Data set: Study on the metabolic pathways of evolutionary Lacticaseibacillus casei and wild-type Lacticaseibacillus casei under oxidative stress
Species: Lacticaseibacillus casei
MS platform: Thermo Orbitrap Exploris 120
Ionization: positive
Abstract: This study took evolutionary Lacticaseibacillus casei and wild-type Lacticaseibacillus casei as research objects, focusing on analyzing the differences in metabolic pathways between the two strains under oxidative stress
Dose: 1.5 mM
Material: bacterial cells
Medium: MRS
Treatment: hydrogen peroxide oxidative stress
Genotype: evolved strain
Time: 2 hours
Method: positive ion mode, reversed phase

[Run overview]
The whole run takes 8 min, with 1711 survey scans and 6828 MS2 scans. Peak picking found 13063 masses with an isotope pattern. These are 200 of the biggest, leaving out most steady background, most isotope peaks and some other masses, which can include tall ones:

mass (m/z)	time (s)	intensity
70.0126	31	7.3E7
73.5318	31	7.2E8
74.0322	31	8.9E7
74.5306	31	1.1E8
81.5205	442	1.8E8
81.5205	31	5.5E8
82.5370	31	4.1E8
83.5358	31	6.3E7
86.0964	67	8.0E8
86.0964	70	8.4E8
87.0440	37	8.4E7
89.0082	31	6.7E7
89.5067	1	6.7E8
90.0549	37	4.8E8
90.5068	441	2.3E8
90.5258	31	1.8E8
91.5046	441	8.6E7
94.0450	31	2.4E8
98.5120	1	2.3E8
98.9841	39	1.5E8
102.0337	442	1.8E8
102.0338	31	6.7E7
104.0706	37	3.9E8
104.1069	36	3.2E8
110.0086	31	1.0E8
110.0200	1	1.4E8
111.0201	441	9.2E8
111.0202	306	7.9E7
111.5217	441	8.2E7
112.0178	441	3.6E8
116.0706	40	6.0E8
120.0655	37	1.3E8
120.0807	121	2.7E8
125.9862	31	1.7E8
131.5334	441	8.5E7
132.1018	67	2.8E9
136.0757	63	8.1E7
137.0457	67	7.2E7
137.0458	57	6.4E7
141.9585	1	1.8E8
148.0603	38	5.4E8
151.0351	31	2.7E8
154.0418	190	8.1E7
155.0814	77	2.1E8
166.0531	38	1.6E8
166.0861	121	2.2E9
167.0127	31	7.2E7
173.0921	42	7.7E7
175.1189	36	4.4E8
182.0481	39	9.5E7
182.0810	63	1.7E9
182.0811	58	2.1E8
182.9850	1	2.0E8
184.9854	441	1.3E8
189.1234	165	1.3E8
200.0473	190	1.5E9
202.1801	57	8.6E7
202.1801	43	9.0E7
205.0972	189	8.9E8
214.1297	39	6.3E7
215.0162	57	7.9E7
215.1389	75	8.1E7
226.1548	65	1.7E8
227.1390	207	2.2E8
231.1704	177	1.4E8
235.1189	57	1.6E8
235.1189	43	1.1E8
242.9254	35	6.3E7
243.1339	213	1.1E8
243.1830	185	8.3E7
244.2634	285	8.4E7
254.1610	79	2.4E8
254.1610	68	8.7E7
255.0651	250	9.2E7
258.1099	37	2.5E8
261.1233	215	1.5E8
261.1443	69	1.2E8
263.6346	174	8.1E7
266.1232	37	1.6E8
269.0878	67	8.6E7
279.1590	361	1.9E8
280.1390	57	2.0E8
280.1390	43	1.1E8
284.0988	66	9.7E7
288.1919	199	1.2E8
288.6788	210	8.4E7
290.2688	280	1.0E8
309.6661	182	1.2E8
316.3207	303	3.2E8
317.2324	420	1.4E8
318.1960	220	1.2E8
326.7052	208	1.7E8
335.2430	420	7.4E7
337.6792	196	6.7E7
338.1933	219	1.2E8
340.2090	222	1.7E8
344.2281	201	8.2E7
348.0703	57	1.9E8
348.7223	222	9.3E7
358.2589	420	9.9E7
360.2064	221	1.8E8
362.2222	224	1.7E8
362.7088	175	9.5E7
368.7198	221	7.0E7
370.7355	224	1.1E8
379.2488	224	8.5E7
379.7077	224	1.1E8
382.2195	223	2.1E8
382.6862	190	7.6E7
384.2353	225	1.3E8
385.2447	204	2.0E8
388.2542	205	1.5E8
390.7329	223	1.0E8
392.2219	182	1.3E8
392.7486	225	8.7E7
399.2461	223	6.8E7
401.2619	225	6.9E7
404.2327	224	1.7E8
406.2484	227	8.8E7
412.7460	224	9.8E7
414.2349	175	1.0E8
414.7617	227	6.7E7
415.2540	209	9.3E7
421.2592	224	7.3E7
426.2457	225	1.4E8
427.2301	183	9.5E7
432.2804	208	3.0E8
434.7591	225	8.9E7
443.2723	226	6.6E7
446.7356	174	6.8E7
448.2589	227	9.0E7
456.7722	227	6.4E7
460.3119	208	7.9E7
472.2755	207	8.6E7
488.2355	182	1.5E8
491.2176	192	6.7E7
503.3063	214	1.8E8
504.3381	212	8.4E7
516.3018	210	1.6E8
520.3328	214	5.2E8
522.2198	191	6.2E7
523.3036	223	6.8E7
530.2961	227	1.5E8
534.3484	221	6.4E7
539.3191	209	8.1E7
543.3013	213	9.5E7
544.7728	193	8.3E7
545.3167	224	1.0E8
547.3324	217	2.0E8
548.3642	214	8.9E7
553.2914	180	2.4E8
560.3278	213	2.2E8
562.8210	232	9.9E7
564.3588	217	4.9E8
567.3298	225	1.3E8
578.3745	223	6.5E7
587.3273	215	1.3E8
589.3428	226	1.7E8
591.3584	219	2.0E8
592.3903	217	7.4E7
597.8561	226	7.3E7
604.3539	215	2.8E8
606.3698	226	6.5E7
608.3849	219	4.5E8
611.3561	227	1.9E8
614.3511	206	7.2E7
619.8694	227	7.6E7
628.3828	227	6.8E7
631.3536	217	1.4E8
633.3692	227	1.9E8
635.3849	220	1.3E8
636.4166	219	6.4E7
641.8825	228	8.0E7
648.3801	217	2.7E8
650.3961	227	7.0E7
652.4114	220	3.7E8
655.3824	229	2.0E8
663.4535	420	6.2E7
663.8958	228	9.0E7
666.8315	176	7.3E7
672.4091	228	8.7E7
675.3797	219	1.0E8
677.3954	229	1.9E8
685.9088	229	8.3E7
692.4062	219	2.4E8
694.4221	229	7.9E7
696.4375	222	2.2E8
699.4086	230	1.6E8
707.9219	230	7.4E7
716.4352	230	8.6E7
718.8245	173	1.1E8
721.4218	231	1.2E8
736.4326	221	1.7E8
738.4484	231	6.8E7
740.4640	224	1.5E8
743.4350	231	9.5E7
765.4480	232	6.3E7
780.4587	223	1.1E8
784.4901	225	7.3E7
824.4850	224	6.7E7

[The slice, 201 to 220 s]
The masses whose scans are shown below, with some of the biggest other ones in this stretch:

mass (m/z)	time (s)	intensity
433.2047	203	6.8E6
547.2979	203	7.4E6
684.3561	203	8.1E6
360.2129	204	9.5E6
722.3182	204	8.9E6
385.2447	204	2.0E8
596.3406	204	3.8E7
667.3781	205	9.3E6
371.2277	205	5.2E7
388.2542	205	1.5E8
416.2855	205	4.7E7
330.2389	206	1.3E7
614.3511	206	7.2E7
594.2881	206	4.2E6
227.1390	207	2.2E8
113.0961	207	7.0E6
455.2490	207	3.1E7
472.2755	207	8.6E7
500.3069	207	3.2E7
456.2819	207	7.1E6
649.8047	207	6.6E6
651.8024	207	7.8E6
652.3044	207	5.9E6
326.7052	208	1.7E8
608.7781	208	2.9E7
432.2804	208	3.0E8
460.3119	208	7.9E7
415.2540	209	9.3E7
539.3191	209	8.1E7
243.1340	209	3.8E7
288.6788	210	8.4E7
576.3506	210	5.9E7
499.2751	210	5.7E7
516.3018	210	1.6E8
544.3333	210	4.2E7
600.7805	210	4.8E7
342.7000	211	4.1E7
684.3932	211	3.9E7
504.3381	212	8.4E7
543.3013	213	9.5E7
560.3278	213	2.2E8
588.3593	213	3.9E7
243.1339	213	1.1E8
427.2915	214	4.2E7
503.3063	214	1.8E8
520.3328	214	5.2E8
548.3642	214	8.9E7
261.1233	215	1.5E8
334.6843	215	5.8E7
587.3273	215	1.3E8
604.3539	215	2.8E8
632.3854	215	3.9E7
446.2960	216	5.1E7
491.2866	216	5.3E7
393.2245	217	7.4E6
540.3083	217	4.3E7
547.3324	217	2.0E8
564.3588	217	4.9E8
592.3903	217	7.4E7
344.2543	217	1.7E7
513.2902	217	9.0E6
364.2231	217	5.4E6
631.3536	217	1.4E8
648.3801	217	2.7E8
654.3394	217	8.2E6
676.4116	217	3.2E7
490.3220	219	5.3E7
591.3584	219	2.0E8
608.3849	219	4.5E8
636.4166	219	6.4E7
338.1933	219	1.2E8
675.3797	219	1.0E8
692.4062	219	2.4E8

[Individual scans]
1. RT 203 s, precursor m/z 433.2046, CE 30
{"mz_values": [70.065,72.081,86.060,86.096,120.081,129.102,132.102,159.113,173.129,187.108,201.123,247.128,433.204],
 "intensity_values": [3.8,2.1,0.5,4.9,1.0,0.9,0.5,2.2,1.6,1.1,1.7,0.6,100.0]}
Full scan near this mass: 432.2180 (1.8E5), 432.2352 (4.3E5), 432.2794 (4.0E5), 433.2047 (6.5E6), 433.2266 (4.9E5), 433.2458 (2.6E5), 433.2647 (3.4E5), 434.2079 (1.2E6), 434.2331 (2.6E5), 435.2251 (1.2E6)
Fragments with one fitting formula: 173.129 C8H17N2O2+, 159.113 C7H15N2O2+, 132.102 C6H14NO2+, 129.102 C6H13N2O+, 120.081 C8H10N+, 86.096 C5H12N+, 86.060 C4H8NO+, 72.081 C4H10N+, 70.065 C4H8N+.

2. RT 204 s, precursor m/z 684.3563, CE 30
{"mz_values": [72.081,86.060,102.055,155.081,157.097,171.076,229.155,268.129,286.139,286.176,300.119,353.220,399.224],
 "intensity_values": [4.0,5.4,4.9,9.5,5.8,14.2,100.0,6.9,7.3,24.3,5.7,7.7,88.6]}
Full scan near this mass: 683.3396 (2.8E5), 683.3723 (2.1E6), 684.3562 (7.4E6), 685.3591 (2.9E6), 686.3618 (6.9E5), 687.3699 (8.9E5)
Fragments with one fitting formula: 171.076 C7H11N2O3+, 157.097 C7H13N2O2+, 155.081 C7H11N2O2+, 86.060 C4H8NO+. Candidate ion formulas, none certain: C30H50N7O11+ 0.17.

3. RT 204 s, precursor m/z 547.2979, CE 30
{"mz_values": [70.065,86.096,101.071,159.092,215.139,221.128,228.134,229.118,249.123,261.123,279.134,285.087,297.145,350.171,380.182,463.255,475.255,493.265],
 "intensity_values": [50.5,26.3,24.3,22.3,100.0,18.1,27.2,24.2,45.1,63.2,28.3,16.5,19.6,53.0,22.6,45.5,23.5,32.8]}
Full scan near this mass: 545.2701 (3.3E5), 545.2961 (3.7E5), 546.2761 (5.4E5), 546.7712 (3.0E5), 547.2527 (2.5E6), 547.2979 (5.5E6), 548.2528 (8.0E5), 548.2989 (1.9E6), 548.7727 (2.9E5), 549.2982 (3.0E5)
Precursor loses 3 H2O to 493.265. Fragments with one fitting formula: 159.092 C10H11N2+, 101.071 C4H9N2O+, 86.096 C5H12N+, 70.065 C4H8N+.

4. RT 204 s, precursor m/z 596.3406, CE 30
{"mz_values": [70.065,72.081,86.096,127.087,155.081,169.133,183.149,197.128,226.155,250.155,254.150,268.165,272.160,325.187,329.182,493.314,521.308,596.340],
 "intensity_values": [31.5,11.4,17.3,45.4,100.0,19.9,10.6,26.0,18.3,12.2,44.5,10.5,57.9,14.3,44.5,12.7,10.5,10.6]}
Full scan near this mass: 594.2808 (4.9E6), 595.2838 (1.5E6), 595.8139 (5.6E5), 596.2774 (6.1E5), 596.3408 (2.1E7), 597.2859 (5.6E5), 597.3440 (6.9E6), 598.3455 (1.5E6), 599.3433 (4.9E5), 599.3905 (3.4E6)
Likely formula C27H45N7O8 ([M+H]+, ion C27H46N7O8+).
Fragment ions:
  m/z 70.065 C4H8N+
  m/z 72.081 C4H10N+
  m/z 86.096 C5H12N+
  m/z 127.087 C6H11N2O+
  m/z 155.081 C7H11N2O2+
  m/z 169.133 C9H17N2O+
  m/z 183.149 C10H19N2O+
  m/z 197.128 C10H17N2O2+
  m/z 226.155 C11H20N3O2+
  m/z 250.155 C13H20N3O2+
  m/z 254.150 C12H20N3O3+
  m/z 268.165 C13H22N3O3+
  m/z 272.160 C12H22N3O4+
  m/z 325.187 C15H25N4O4+
  m/z 329.182 C14H25N4O5+
  m/z 493.314 C24H41N6O5+
  m/z 521.308 C25H41N6O6+
  m/z 596.340 precursor

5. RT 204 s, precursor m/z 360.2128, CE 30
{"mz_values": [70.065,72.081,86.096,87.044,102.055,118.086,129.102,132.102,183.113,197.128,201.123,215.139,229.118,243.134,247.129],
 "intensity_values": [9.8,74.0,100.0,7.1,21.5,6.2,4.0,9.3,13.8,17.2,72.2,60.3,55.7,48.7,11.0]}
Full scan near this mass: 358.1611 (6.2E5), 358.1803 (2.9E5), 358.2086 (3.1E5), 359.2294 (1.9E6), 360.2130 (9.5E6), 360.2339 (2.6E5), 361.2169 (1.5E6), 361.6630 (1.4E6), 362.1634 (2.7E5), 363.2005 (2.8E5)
Likely formula C16H29N3O6 ([M+H]+, ion C16H30N3O6+).
Chance of each structure for C16H29N3O6 [M+H]+:
  Val-Glu-Ile, CCC(C)C(NC(=O)C(CCC(=O)O)NC(=O)C(N)C(C)C)C(=O)O, p=0.07
  Glu-Val-Ile, CCC(C)C(NC(=O)C(NC(=O)C(N)CCC(=O)O)C(C)C)C(=O)O, p=0.03
  other, p=0.90
Fragment ions:
  m/z 70.065 C4H8N+
  m/z 72.081 C4H10N+
  m/z 86.096 C5H12N+
  m/z 87.044 C4H7O2+
  m/z 102.055 C4H8NO2+
  m/z 118.086 C5H12NO2+
  m/z 129.102 C6H13N2O+
  m/z 132.102 C6H14NO2+
  m/z 183.113 C9H15N2O2+
  m/z 197.128 C10H17N2O2+
  m/z 201.123 C9H17N2O3+
  m/z 215.139 C10H19N2O3+
  m/z 229.118 C10H17N2O4+
  m/z 243.134 C11H19N2O4+
  m/z 247.129 C10H19N2O5+

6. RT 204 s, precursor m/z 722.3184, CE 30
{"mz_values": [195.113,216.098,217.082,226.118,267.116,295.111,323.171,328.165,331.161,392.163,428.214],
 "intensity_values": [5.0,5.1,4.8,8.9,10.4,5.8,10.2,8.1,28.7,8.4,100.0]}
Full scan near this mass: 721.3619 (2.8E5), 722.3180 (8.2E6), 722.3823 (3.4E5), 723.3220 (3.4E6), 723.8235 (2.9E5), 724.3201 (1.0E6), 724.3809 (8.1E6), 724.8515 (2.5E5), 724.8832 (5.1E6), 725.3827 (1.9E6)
Ion formula probably C32H48N7O10S+.
Chance of each structure for C32H47N7O10S [M+H]+:
  CS(=O)CCC(N)C(=O)NC(Cc1ccccc1)C(=O)N1CCCC1C(=O)N1CCCC1C(=O)NC(CCC(N)=O)C(=O)NC(CO)C(=O)O (in silico), p=0.10
  other, p=0.90
Fragment ions:
  m/z 195.113 C10H15N2O2+
  m/z 216.098 C8H14N3O4+
  m/z 217.082 C8H13N2O5+
  m/z 226.118 C10H16N3O3+
  m/z 323.171 C15H23N4O4+
  m/z 331.161 C13H23N4O6+
  m/z 428.214 C18H30N5O7+

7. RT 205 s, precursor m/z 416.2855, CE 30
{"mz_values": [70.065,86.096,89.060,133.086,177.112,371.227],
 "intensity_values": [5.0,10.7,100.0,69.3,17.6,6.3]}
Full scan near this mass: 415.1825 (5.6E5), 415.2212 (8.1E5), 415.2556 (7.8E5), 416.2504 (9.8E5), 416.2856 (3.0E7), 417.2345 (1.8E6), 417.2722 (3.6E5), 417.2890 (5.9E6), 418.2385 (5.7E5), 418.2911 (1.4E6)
Likely formula C18H38O9 ([M+NH4]+, ion C18H42NO9+).
Chance of each structure for C18H38O9 [M+NH4]+:
  3,6,9,12,15,18,21,24-octaoxahexacosan-1-ol, CCOCCOCCOCCOCCOCCOCCOCCOCCO, p=0.41
  other, p=0.59
Fragment ions:
  m/z 89.060 C4H9O2+
  m/z 133.086 C6H13O3+
  m/z 177.112 C8H17O4+
  m/z 371.227 C16H35O9+

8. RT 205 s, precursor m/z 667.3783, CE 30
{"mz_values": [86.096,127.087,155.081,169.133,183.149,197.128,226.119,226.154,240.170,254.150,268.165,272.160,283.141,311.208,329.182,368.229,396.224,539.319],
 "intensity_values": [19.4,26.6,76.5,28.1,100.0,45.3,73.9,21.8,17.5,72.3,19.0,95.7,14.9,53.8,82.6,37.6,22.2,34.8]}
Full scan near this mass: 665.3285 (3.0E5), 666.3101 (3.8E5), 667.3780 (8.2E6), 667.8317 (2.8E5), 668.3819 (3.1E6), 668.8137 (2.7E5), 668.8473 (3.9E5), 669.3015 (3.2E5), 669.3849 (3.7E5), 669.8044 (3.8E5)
Likely formula C30H50N8O9 ([M+H]+, ion C30H51N8O9+).
Fragment ions:
  m/z 86.096 C5H12N+
  m/z 127.087 C6H11N2O+
  m/z 155.081 C7H11N2O2+
  m/z 169.133 C9H17N2O+
  m/z 183.149 C10H19N2O+
  m/z 197.128 C10H17N2O2+
  m/z 226.119 C10H16N3O3+
  m/z 226.154 C11H20N3O2+
  m/z 240.170 C12H22N3O2+
  m/z 254.150 C12H20N3O3+
  m/z 268.165 C13H22N3O3+
  m/z 272.160 C12H22N3O4+
  m/z 311.208 C15H27N4O3+
  m/z 329.182 C14H25N4O5+
  m/z 368.229 C17H30N5O4+
  m/z 396.224 C18H30N5O5+
  m/z 539.319 C25H43N6O7+

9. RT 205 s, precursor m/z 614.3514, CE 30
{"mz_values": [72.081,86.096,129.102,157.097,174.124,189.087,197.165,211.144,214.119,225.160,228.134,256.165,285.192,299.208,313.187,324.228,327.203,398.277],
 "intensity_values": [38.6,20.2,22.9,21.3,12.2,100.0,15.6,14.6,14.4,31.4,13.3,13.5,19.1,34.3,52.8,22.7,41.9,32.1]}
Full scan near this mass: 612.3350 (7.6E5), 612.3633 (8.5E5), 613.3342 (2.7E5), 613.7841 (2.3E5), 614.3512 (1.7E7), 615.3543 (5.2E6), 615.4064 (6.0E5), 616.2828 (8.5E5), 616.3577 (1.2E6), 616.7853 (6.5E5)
Likely formula C27H47N7O9 ([M+H]+, ion C27H48N7O9+).
Fragment ions:
  m/z 72.081 C4H10N+
  m/z 86.096 C5H12N+
  m/z 129.102 C6H13N2O+
  m/z 157.097 C7H13N2O2+
  m/z 174.124 C7H16N3O2+
  m/z 189.087 C7H13N2O4+
  m/z 197.165 C11H21N2O+
  m/z 211.144 C11H19N2O2+
  m/z 214.119 C9H16N3O3+
  m/z 225.160 C12H21N2O2+
  m/z 228.134 C10H18N3O3+
  m/z 256.165 C12H22N3O3+
  m/z 285.192 C13H25N4O3+
  m/z 299.208 C14H27N4O3+
  m/z 313.187 C14H25N4O4+
  m/z 324.228 C17H30N3O3+
  m/z 327.203 C15H27N4O4+
  m/z 398.277 C19H36N5O4+

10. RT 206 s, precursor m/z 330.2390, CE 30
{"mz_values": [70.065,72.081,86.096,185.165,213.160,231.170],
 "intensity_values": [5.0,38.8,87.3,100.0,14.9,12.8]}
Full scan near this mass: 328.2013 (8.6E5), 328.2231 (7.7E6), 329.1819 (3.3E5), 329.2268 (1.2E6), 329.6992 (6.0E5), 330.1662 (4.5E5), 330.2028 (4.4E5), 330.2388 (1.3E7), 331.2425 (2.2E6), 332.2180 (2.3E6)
Likely formula C16H31N3O4 ([M+H]+, ion C16H32N3O4+).
Chance of each structure for C16H31N3O4 [M+H]+:
  Leu-Val-Val, CC(C)CC(N)C(=O)NC(C(=O)NC(C(=O)O)C(C)C)C(C)C, p=0.11
  Ile-Val-Val, CCC(C)C(N)C(=O)NC(C(=O)NC(C(=O)O)C(C)C)C(C)C, p=0.05
  Val-Ile-Val, CCC(C)C(NC(=O)C(N)C(C)C)C(=O)NC(C(=O)O)C(C)C, p=0.05
  Val-Leu-Val, CC(C)CC(NC(=O)C(N)C(C)C)C(=O)NC(C(=O)O)C(C)C, p=0.03
  other, p=0.76
Fragment ions:
  m/z 70.065 C4H8N+
  m/z 72.081 C4H10N+
  m/z 86.096 C5H12N+
  m/z 185.165 C10H21N2O+
  m/z 213.160 C11H21N2O2+
  m/z 231.170 C11H23N2O3+

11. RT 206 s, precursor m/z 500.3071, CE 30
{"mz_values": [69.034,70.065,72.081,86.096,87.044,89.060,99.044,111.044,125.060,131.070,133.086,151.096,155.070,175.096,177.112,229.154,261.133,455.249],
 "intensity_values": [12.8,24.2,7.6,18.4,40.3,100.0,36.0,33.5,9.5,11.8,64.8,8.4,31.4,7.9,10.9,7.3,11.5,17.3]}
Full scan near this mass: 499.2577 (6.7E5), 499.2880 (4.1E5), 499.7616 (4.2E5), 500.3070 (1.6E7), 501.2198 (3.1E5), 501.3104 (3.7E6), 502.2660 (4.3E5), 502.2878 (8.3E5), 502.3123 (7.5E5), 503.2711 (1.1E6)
Ion formula probably C22H46NO11+.
Fragment ions:
  m/z 69.034 C4H5O+
  m/z 87.044 C4H7O2+
  m/z 89.060 C4H9O2+
  m/z 99.044 C5H7O2+
  m/z 111.044 C6H7O2+
  m/z 125.060 C7H9O2+
  m/z 131.070 C6H11O3+
  m/z 133.086 C6H13O3+
  m/z 151.096 C6H15O4+
  m/z 155.070 C8H11O3+
  m/z 175.096 C8H15O4+
  m/z 177.112 C8H17O4+
  m/z 261.133 C12H21O6+
  m/z 455.249 C20H39O11+

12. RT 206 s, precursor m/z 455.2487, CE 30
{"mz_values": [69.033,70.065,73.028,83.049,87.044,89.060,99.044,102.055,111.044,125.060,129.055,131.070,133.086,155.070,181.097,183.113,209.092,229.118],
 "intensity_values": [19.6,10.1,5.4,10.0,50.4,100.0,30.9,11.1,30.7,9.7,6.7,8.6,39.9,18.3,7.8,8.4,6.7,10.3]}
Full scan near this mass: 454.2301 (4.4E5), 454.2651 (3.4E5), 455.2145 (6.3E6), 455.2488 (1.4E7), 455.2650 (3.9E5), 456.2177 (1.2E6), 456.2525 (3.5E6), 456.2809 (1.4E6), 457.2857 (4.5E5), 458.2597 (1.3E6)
Comes out with scan 11, which has this ion among its fragments, so it may be a piece formed before the scan. From this scan alone: Fragments with one fitting formula: 155.070 C8H11O3+, 133.086 C6H13O3+, 131.070 C6H11O3+, 129.055 C6H9O3+, 125.060 C7H9O2+, 111.044 C6H7O2+, 102.055 C4H8NO2+, 99.044 C5H7O2+, 89.060 C4H9O2+, 87.044 C4H7O2+, 83.049 C5H7O+, 73.028 C3H5O2+, 70.065 C4H8N+, 69.033 C4H5O+.

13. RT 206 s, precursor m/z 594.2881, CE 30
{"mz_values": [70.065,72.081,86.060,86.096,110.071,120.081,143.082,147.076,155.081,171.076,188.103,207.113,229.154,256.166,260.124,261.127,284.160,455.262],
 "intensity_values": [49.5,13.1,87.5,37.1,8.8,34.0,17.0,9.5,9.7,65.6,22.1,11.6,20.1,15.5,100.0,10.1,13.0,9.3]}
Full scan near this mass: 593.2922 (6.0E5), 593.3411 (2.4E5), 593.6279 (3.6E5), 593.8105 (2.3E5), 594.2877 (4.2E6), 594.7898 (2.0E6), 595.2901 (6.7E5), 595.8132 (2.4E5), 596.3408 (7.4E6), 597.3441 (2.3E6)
Fragments with one fitting formula: 171.076 C7H11N2O3+, 155.081 C7H11N2O2+, 147.076 C5H11N2O3+, 143.082 C6H11N2O2+, 120.081 C8H10N+, 110.071 C5H8N3+, 86.096 C5H12N+, 86.060 C4H8NO+, 72.081 C4H10N+, 70.065 C4H8N+.

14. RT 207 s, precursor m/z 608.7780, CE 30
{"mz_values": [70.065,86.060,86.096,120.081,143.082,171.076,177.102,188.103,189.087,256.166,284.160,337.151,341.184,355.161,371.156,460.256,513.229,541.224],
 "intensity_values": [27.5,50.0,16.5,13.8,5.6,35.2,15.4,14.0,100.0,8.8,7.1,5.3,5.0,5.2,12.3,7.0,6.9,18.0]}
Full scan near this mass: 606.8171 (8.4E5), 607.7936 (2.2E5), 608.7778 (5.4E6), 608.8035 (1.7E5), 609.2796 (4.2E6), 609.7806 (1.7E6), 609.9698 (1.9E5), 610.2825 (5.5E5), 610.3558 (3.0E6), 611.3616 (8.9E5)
Reads as multiply charged ion. This ion alone may not settle the call.

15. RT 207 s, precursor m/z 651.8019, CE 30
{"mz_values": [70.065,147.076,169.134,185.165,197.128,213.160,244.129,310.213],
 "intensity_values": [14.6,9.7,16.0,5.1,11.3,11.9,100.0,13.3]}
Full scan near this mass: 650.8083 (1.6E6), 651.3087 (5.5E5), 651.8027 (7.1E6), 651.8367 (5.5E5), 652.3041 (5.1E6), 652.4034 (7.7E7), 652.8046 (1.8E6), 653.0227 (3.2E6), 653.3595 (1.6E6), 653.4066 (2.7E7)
Fragments with one fitting formula: 169.134 C9H17N2O+, 147.076 C5H11N2O3+, 70.065 C4H8N+. The spectrum may be mixed.

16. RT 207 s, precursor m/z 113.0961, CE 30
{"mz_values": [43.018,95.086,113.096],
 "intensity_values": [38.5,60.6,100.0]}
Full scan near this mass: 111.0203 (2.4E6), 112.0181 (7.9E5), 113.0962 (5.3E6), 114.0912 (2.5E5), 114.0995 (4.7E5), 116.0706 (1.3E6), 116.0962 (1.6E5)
Tentatively 2-methylcyclohexanone, CC1CCCCC1=O (C7H12O, [M+H]+).
Chance of each structure for C7H12O [M+H]+:
  2-methylcyclohexanone, CC1CCCCC1=O, p=0.55
  5-Methyl-5-hexen-2-one, C=C(C)CCC(C)=O, p=0.12
  5-Hepten-2-one, CC=CCCC(C)=O, p=0.08
  other, p=0.25
Fragment ions:
  m/z 43.018 C2H3O+
  m/z 95.086 C7H11+
  m/z 113.096 precursor

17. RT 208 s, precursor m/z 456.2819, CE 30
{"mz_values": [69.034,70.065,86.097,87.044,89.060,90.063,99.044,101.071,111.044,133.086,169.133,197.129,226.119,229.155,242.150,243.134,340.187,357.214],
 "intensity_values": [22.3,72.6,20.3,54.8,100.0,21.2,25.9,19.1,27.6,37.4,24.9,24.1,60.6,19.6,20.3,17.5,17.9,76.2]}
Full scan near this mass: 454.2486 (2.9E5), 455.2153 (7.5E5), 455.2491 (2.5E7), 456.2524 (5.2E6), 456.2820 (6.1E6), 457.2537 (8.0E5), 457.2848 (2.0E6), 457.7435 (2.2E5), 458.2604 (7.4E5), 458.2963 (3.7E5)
Ion formula probably C21H38N5O6+.
Fragment ions:
  m/z 69.034 C4H5O+
  m/z 70.065 C4H8N+
  m/z 86.097 C5H12N+
  m/z 87.044 C4H7O2+
  m/z 99.044 C5H7O2+
  m/z 101.071 C4H9N2O+
  m/z 111.044 C6H7O2+
  m/z 169.133 C9H17N2O+
  m/z 197.129 C10H17N2O2+
  m/z 226.119 C10H16N3O3+
  m/z 229.155 C11H21N2O3+
  m/z 242.150 C11H20N3O3+
  m/z 243.134 C11H19N2O4+
  m/z 340.187 C16H26N3O5+
  m/z 357.214 C16H29N4O5+

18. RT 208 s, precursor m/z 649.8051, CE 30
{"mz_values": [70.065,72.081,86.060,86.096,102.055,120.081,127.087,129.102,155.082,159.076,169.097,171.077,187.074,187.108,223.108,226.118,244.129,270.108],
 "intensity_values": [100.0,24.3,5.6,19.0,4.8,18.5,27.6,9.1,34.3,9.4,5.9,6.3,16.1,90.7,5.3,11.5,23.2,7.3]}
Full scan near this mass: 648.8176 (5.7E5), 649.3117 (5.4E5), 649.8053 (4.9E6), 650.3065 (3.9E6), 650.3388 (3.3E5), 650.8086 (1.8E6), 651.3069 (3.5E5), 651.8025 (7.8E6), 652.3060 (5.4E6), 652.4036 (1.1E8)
Fragments with one fitting formula: 169.097 C8H13N2O2+, 159.076 C6H11N2O3+, 155.082 C7H11N2O2+, 129.102 C6H13N2O+, 127.087 C6H11N2O+, 120.081 C8H10N+, 86.096 C5H12N+, 86.060 C4H8NO+, 72.081 C4H10N+, 70.065 C4H8N+.

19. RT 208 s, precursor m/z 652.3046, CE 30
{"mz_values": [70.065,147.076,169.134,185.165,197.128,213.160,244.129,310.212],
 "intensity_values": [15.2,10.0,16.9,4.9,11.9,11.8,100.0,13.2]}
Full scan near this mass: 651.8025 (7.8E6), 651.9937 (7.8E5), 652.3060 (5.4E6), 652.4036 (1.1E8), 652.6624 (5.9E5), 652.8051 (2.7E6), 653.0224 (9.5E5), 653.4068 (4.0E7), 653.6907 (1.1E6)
Fragments with one fitting formula: 169.134 C9H17N2O+, 147.076 C5H11N2O3+, 70.065 C4H8N+. Candidate ion formulas, none certain: C35H46N3O7S+ 0.14. The spectrum may be mixed.

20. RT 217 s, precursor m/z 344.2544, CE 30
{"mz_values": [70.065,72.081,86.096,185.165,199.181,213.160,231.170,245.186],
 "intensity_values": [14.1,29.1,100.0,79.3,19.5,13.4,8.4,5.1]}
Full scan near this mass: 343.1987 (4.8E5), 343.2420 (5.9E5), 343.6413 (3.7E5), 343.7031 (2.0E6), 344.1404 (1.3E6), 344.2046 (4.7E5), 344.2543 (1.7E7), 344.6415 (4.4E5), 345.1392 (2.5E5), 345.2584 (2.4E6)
Tentatively Val-Leu-Ile, CCC(C)C(NC(=O)C(CC(C)C)NC(=O)C(N)C(C)C)C(=O)O or a related isomer (C17H33N3O4, [M+H]+).
Fragment ions:
  m/z 70.065 C4H8N+
  m/z 72.081 C4H10N+
  m/z 86.096 C5H12N+
  m/z 185.165 C10H21N2O+
  m/z 199.181 C11H23N2O+
  m/z 213.160 C11H21N2O2+
  m/z 231.170 C11H23N2O3+
  m/z 245.186 C12H25N2O3+

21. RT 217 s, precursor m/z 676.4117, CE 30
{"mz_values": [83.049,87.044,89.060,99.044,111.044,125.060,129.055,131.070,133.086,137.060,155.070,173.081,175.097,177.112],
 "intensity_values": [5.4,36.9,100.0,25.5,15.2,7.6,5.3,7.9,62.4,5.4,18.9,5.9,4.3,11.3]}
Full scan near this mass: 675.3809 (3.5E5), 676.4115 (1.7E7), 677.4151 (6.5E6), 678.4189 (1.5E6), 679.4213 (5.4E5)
Ion formula probably C30H62NO15+.
Chance of each structure for C30H58O15 [M+NH4]+:
  CCOCCOCCOCCOCCOCCOC1COC2C(OCCOCCOCCOCCOCCOCCO)COC12 (in silico), p=0.12
  other, p=0.88
Fragment ions:
  m/z 83.049 C5H7O+
  m/z 87.044 C4H7O2+
  m/z 89.060 C4H9O2+
  m/z 99.044 C5H7O2+
  m/z 111.044 C6H7O2+
  m/z 125.060 C7H9O2+
  m/z 129.055 C6H9O3+
  m/z 131.070 C6H11O3+
  m/z 133.086 C6H13O3+
  m/z 137.060 C8H9O2+
  m/z 155.070 C8H11O3+
  m/z 173.081 C8H13O4+
  m/z 175.097 C8H15O4+
  m/z 177.112 C8H17O4+

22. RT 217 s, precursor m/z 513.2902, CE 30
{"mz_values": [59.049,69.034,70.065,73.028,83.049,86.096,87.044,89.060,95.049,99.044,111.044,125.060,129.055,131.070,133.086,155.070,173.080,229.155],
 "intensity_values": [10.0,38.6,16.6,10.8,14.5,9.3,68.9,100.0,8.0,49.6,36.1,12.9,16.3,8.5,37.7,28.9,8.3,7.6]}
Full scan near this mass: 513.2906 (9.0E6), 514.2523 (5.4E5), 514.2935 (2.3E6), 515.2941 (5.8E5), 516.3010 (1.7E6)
Fragments with one fitting formula: 155.070 C8H11O3+, 133.086 C6H13O3+, 131.070 C6H11O3+, 129.055 C6H9O3+, 125.060 C7H9O2+, 111.044 C6H7O2+, 99.044 C5H7O2+, 95.049 C6H7O+, 89.060 C4H9O2+, 87.044 C4H7O2+, 86.096 C5H12N+, 83.049 C5H7O+, 73.028 C3H5O2+, 70.065 C4H8N+, 69.034 C4H5O+, 59.049 C3H7O+.

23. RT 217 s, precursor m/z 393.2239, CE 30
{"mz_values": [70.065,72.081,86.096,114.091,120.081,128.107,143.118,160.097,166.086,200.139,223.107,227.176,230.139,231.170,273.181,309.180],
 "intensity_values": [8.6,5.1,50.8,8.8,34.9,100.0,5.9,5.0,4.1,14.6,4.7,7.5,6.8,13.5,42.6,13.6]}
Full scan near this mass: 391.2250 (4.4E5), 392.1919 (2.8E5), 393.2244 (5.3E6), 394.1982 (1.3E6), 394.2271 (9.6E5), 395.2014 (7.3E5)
Likely formula C17H32N2O8 ([M+H]+, ion C17H33N2O8+).
Fragment ions:
  m/z 70.065 C4H8N+
  m/z 72.081 C4H10N+
  m/z 86.096 C5H12N+
  m/z 114.091 C6H12NO+
  m/z 120.081 C8H10N+
  m/z 128.107 C7H14NO+
  m/z 143.118 C7H15N2O+
  m/z 160.097 C7H14NO3+
  m/z 166.086 C9H12NO2+
  m/z 227.176 C12H23N2O2+
  m/z 230.139 C11H20NO4+
  m/z 231.170 C11H23N2O3+
  m/z 273.181 C13H25N2O4+
  m/z 309.180 C16H25N2O4+

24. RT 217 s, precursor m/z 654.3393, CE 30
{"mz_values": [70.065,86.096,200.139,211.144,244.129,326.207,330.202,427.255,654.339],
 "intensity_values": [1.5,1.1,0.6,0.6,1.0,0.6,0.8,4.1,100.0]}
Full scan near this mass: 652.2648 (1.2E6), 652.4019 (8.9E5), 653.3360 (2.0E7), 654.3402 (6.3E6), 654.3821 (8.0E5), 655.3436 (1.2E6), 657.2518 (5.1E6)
Fragments with one fitting formula: 86.096 C5H12N+, 70.065 C4H8N+.

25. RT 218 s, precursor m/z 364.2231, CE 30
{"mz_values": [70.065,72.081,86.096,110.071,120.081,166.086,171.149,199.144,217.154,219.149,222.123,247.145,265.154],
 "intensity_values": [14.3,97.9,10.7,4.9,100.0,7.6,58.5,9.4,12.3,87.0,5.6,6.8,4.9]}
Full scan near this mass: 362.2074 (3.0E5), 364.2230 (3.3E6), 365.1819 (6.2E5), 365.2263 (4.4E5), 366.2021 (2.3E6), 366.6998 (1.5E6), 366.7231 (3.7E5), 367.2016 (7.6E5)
Tentatively Val-Phe-Val, CC(C)C(N)C(=O)NC(Cc1ccccc1)C(=O)NC(C(=O)O)C(C)C or a related isomer (C19H29N3O4, [M+H]+).
Fragment ions:
  m/z 70.065 C4H8N+
  m/z 72.081 C4H10N+
  m/z 86.096 C5H12N+
  m/z 110.071 C5H8N3+
  m/z 120.081 C8H10N+
  m/z 166.086 C9H12NO2+
  m/z 171.149 C9H19N2O+
  m/z 199.144 C10H19N2O2+
  m/z 217.154 C10H21N2O3+
  m/z 219.149 C13H19N2O+
  m/z 222.123 C11H16N3O2+
  m/z 247.145 C14H19N2O2+
  m/z 265.154 C14H21N2O3+

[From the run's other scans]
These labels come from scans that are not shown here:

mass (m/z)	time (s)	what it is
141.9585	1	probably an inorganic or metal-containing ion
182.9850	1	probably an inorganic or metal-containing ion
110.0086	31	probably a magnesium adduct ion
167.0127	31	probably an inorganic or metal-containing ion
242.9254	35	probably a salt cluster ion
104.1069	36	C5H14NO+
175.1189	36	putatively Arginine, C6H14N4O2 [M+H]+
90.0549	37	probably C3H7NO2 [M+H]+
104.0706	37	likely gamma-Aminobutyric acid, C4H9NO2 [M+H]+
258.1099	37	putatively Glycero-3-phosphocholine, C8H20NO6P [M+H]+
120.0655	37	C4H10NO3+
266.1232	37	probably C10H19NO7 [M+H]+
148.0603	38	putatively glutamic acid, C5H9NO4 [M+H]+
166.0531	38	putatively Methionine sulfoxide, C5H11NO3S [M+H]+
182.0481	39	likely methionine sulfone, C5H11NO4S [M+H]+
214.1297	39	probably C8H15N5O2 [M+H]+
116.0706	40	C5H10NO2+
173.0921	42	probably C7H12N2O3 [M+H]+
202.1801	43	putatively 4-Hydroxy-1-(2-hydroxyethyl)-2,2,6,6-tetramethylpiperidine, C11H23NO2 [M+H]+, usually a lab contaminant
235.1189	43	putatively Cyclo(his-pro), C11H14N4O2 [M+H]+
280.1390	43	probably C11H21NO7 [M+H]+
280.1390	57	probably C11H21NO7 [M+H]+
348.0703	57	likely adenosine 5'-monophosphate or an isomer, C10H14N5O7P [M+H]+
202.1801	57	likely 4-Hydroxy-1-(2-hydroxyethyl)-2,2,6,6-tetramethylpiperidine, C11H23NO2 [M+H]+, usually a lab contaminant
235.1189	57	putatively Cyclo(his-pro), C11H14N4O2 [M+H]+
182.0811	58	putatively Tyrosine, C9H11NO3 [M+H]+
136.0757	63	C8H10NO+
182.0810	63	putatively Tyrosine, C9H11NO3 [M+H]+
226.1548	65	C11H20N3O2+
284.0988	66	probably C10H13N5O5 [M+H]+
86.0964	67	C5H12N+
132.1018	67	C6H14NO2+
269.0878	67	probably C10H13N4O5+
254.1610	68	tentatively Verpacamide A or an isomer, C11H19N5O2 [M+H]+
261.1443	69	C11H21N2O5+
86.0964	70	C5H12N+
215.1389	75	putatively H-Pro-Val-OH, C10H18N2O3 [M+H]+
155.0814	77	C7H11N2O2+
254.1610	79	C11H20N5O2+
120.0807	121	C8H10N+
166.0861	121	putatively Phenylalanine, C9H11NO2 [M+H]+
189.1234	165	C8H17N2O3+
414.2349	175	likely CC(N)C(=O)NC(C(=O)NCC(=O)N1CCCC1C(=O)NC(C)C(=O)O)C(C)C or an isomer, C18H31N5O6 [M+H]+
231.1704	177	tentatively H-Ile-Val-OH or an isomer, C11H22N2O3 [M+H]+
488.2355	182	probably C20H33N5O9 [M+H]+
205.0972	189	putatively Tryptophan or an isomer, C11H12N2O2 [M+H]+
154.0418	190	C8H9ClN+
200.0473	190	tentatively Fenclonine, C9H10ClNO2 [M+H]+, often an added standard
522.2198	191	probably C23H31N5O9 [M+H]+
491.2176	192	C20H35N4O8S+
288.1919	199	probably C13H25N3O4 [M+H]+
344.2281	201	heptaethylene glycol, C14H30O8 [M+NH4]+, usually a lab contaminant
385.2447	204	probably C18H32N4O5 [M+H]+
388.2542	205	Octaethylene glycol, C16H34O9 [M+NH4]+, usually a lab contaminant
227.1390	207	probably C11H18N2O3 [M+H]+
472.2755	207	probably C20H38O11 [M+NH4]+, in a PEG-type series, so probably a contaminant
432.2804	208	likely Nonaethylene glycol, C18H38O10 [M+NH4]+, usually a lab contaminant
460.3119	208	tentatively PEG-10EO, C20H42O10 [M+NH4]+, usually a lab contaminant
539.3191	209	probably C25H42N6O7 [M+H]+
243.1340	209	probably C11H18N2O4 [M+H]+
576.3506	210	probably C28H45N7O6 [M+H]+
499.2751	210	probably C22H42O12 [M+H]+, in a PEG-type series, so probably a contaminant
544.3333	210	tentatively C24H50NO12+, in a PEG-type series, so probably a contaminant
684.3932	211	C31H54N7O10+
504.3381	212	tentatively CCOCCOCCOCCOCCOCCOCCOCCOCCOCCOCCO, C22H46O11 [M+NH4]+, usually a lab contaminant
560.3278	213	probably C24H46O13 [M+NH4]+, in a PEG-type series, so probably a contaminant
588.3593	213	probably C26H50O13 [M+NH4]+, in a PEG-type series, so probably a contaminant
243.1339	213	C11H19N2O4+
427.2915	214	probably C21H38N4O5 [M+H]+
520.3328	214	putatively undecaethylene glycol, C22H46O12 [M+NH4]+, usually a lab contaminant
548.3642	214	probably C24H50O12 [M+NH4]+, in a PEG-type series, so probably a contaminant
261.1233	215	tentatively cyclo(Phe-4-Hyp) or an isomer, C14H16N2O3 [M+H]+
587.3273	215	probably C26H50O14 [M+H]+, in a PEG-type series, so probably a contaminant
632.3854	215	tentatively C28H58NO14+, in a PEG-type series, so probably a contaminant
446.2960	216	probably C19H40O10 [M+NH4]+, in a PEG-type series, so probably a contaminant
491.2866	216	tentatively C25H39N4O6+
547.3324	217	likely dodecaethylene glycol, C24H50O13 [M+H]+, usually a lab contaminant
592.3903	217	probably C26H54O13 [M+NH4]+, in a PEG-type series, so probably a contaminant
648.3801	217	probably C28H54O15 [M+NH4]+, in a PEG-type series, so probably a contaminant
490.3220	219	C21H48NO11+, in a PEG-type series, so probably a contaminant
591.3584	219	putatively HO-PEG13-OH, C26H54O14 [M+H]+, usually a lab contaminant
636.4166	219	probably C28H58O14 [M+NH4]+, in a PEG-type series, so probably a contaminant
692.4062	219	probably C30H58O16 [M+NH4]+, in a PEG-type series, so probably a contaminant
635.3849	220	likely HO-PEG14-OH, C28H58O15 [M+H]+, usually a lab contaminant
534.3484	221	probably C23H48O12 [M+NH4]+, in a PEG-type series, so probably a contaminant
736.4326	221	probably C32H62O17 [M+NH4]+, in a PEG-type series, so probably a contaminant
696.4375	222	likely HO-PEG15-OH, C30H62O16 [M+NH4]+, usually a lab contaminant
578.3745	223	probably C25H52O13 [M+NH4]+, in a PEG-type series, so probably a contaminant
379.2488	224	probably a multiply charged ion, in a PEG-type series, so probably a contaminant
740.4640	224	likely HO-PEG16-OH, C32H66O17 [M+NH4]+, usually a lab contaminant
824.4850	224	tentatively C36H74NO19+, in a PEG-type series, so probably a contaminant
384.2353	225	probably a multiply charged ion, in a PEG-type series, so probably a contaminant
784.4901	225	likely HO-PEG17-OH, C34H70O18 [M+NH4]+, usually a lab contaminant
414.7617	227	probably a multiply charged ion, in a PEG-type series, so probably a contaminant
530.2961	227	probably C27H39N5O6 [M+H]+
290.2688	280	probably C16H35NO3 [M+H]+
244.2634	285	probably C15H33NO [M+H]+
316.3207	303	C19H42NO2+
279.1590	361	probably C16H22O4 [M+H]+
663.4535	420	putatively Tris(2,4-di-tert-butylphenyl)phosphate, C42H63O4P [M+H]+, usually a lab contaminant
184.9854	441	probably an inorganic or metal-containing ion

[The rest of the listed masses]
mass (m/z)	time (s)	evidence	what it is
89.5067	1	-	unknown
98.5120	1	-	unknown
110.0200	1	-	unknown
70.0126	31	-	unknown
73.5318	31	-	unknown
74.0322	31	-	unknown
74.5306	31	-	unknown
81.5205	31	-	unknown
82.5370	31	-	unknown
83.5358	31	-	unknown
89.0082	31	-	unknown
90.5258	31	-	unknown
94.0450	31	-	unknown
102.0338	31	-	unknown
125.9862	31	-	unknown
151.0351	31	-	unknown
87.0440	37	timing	probably [M+H-NH3]+ of the molecule that gives 104.0706 (likely gamma-Aminobutyric acid)
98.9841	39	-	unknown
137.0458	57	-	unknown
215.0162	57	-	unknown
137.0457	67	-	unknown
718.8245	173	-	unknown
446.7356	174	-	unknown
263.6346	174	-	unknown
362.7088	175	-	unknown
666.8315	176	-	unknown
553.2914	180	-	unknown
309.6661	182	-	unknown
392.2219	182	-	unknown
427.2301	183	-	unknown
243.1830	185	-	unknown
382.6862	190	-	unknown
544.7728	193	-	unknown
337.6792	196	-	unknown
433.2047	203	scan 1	unknown
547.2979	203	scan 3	unknown
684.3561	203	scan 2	unknown
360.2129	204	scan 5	probably C16H29N3O6 [M+H]+
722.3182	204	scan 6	tentatively C32H48N7O10S+
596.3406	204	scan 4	probably C27H45N7O8 [M+H]+
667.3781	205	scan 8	probably C30H50N8O9 [M+H]+
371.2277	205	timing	probably [M+H]+ of the molecule that gives 388.2542 (Octaethylene glycol), usually a lab contaminant
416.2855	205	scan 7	probably C18H38O9 [M+NH4]+, in a PEG-type series, so probably a contaminant
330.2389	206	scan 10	probably C16H31N3O4 [M+H]+
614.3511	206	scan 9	probably C27H47N7O9 [M+H]+
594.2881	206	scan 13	unknown
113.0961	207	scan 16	tentatively 2-methylcyclohexanone, C7H12O [M+H]+
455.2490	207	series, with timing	probably [M+H]+ of the molecule that gives 472.2755 (C20H38O11), in a PEG-type series, so probably a contaminant
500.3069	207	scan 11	tentatively C22H46NO11+, in a PEG-type series, so probably a contaminant
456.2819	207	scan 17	tentatively C21H38N5O6+
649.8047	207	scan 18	unknown
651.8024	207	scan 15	unknown
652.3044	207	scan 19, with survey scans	probably an isotope peak of 651.8024
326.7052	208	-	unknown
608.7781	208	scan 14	probably a multiply charged ion
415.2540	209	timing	probably [M+H]+ of the molecule that gives 432.2804 (likely Nonaethylene glycol), usually a lab contaminant
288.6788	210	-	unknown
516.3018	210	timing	probably [M+NH4]+ of the molecule that gives 499.2751 (C22H42O12), in a PEG-type series, so probably a contaminant
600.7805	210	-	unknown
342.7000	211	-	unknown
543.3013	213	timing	probably [M+H]+ of the molecule that gives 560.3278 (C24H46O13), in a PEG-type series, so probably a contaminant
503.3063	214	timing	probably [M+H]+ of the molecule that gives 520.3328 (putatively undecaethylene glycol), usually a lab contaminant
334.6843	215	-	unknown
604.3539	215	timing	probably [M+NH4]+ of the molecule that gives 587.3273 (C26H50O14), in a PEG-type series, so probably a contaminant
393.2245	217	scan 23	probably C17H32N2O8 [M+H]+
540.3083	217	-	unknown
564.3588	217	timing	probably [M+NH4]+ of the molecule that gives 547.3324 (likely dodecaethylene glycol), usually a lab contaminant
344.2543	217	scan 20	tentatively Val-Leu-Ile or an isomer, C17H33N3O4 [M+H]+
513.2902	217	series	likely a PEG-type polymer or detergent, one of a series with steps of C2H4O
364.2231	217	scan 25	tentatively Val-Phe-Val or an isomer, C19H29N3O4 [M+H]+
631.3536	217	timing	probably [M+H]+ of the molecule that gives 648.3801 (C28H54O15), in a PEG-type series, so probably a contaminant
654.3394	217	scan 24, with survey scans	probably an isotope peak of 653.3358
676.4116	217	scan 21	tentatively C30H62NO15+, in a PEG-type series, so probably a contaminant
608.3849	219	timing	probably [M+NH4]+ of the molecule that gives 591.3584 (putatively HO-PEG13-OH), usually a lab contaminant
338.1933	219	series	likely a PEG-type polymer or detergent, one of a series with steps of C2H4O
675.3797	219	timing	probably [M+H]+ of the molecule that gives 692.4062 (C30H58O16), in a PEG-type series, so probably a contaminant
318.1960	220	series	likely a PEG-type polymer or detergent, one of a series with steps of C2H4O
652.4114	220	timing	probably [M+NH4]+ of the molecule that gives 635.3849 (likely HO-PEG14-OH), usually a lab contaminant
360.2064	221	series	likely a PEG-type polymer or detergent, one of a series with steps of C2H4O
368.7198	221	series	likely a PEG-type polymer or detergent, one of a series with steps of C2H4O
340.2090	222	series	likely a PEG-type polymer or detergent, one of a series with steps of C2H4O
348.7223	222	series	likely a PEG-type polymer or detergent, one of a series with steps of C2H4O
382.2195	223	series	likely a PEG-type polymer or detergent, one of a series with steps of C2H4O
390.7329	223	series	likely a PEG-type polymer or detergent, one of a series with steps of C2H4O
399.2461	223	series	likely a PEG-type polymer or detergent, one of a series with steps of C2H4O
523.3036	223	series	likely a PEG-type polymer or detergent, one of a series with steps of C2H4O
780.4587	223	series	likely a PEG-type polymer or detergent, one of a series with steps of C2H4O
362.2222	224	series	likely a PEG-type polymer or detergent, one of a series with steps of C2H4O
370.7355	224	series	likely a PEG-type polymer or detergent, one of a series with steps of C2H4O
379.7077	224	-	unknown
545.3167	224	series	likely a PEG-type polymer or detergent, one of a series with steps of C2H4O
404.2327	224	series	likely a PEG-type polymer or detergent, one of a series with steps of C2H4O
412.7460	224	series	likely a PEG-type polymer or detergent, one of a series with steps of C2H4O
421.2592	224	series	likely a PEG-type polymer or detergent, one of a series with steps of C2H4O
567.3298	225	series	likely a PEG-type polymer or detergent, one of a series with steps of C2H4O
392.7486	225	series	likely a PEG-type polymer or detergent, one of a series with steps of C2H4O
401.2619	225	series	likely a PEG-type polymer or detergent, one of a series with steps of C2H4O
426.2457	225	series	likely a PEG-type polymer or detergent, one of a series with steps of C2H4O
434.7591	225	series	likely a PEG-type polymer or detergent, one of a series with steps of C2H4O
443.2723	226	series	likely a PEG-type polymer or detergent, one of a series with steps of C2H4O
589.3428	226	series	likely a PEG-type polymer or detergent, one of a series with steps of C2H4O
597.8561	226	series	likely a PEG-type polymer or detergent, one of a series with steps of C2H4O
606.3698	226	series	likely a PEG-type polymer or detergent, one of a series with steps of C2H4O
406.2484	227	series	likely a PEG-type polymer or detergent, one of a series with steps of C2H4O
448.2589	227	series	likely a PEG-type polymer or detergent, one of a series with steps of C2H4O
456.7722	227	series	likely a PEG-type polymer or detergent, one of a series with steps of C2H4O
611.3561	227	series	likely a PEG-type polymer or detergent, one of a series with steps of C2H4O
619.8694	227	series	likely a PEG-type polymer or detergent, one of a series with steps of C2H4O
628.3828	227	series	likely a PEG-type polymer or detergent, one of a series with steps of C2H4O
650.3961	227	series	likely a PEG-type polymer or detergent, one of a series with steps of C2H4O
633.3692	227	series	likely a PEG-type polymer or detergent, one of a series with steps of C2H4O
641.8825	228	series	likely a PEG-type polymer or detergent, one of a series with steps of C2H4O
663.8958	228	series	likely a PEG-type polymer or detergent, one of a series with steps of C2H4O
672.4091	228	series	likely a PEG-type polymer or detergent, one of a series with steps of C2H4O
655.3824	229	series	likely a PEG-type polymer or detergent, one of a series with steps of C2H4O
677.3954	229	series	likely a PEG-type polymer or detergent, one of a series with steps of C2H4O
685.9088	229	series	likely a PEG-type polymer or detergent, one of a series with steps of C2H4O
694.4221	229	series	likely a PEG-type polymer or detergent, one of a series with steps of C2H4O
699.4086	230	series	likely a PEG-type polymer or detergent, one of a series with steps of C2H4O
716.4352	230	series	likely a PEG-type polymer or detergent, one of a series with steps of C2H4O
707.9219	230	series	likely a PEG-type polymer or detergent, one of a series with steps of C2H4O
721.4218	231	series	likely a PEG-type polymer or detergent, one of a series with steps of C2H4O
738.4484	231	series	likely a PEG-type polymer or detergent, one of a series with steps of C2H4O
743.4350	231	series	likely a PEG-type polymer or detergent, one of a series with steps of C2H4O
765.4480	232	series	likely a PEG-type polymer or detergent, one of a series with steps of C2H4O
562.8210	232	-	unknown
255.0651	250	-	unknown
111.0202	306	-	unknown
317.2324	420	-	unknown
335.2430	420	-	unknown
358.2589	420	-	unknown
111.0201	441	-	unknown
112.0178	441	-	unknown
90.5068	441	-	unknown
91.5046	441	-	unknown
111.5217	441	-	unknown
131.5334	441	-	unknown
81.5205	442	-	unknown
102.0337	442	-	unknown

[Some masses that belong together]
- At 37 s, 2 masses probably come from one molecule, likely gamma-Aminobutyric acid (C4H9NO2): 104.0706 [M+H]+ and 87.0440 [M+H-NH3]+.
- At 205 s, 2 masses probably come from one molecule, Octaethylene glycol (C16H34O9), usually a lab contaminant: 388.2542 [M+NH4]+ and 371.2277 [M+H]+.
- At 207 s, 2 masses probably come from one molecule, C20H38O11, in a PEG-type series, so probably a contaminant: 472.2755 [M+NH4]+ and 455.2490 [M+H]+.
- At 208 s, 2 masses probably come from one molecule, likely Nonaethylene glycol (C18H38O10), usually a lab contaminant: 432.2804 [M+NH4]+ and 415.2540 [M+H]+.
- At 210 s, 2 masses probably come from one molecule, C22H42O12, in a PEG-type series, so probably a contaminant: 499.2751 [M+H]+ and 516.3018 [M+NH4]+.
- At 213 s, 2 masses probably come from one molecule, C24H46O13, in a PEG-type series, so probably a contaminant: 560.3278 [M+NH4]+ and 543.3013 [M+H]+.
- At 214 s, 2 masses probably come from one molecule, putatively undecaethylene glycol (C22H46O12), usually a lab contaminant: 520.3328 [M+NH4]+ and 503.3063 [M+H]+.
- At 215 s, 2 masses probably come from one molecule, C26H50O14, in a PEG-type series, so probably a contaminant: 587.3273 [M+H]+ and 604.3539 [M+NH4]+.
- At 217 s, 2 masses probably come from one molecule, likely dodecaethylene glycol (C24H50O13), usually a lab contaminant: 547.3324 [M+H]+ and 564.3588 [M+NH4]+.
- At 217 s, 2 masses probably come from one molecule, C28H54O15, in a PEG-type series, so probably a contaminant: 648.3801 [M+NH4]+ and 631.3536 [M+H]+.
- At 219 s, 2 masses probably come from one molecule, putatively HO-PEG13-OH (C26H54O14), usually a lab contaminant: 591.3584 [M+H]+ and 608.3849 [M+NH4]+.
- At 219 s, 2 masses probably come from one molecule, C30H58O16, in a PEG-type series, so probably a contaminant: 692.4062 [M+NH4]+ and 675.3797 [M+H]+.
- At 220 s, 2 masses probably come from one molecule, likely HO-PEG14-OH (C28H58O15), usually a lab contaminant: 635.3849 [M+H]+ and 652.4114 [M+NH4]+.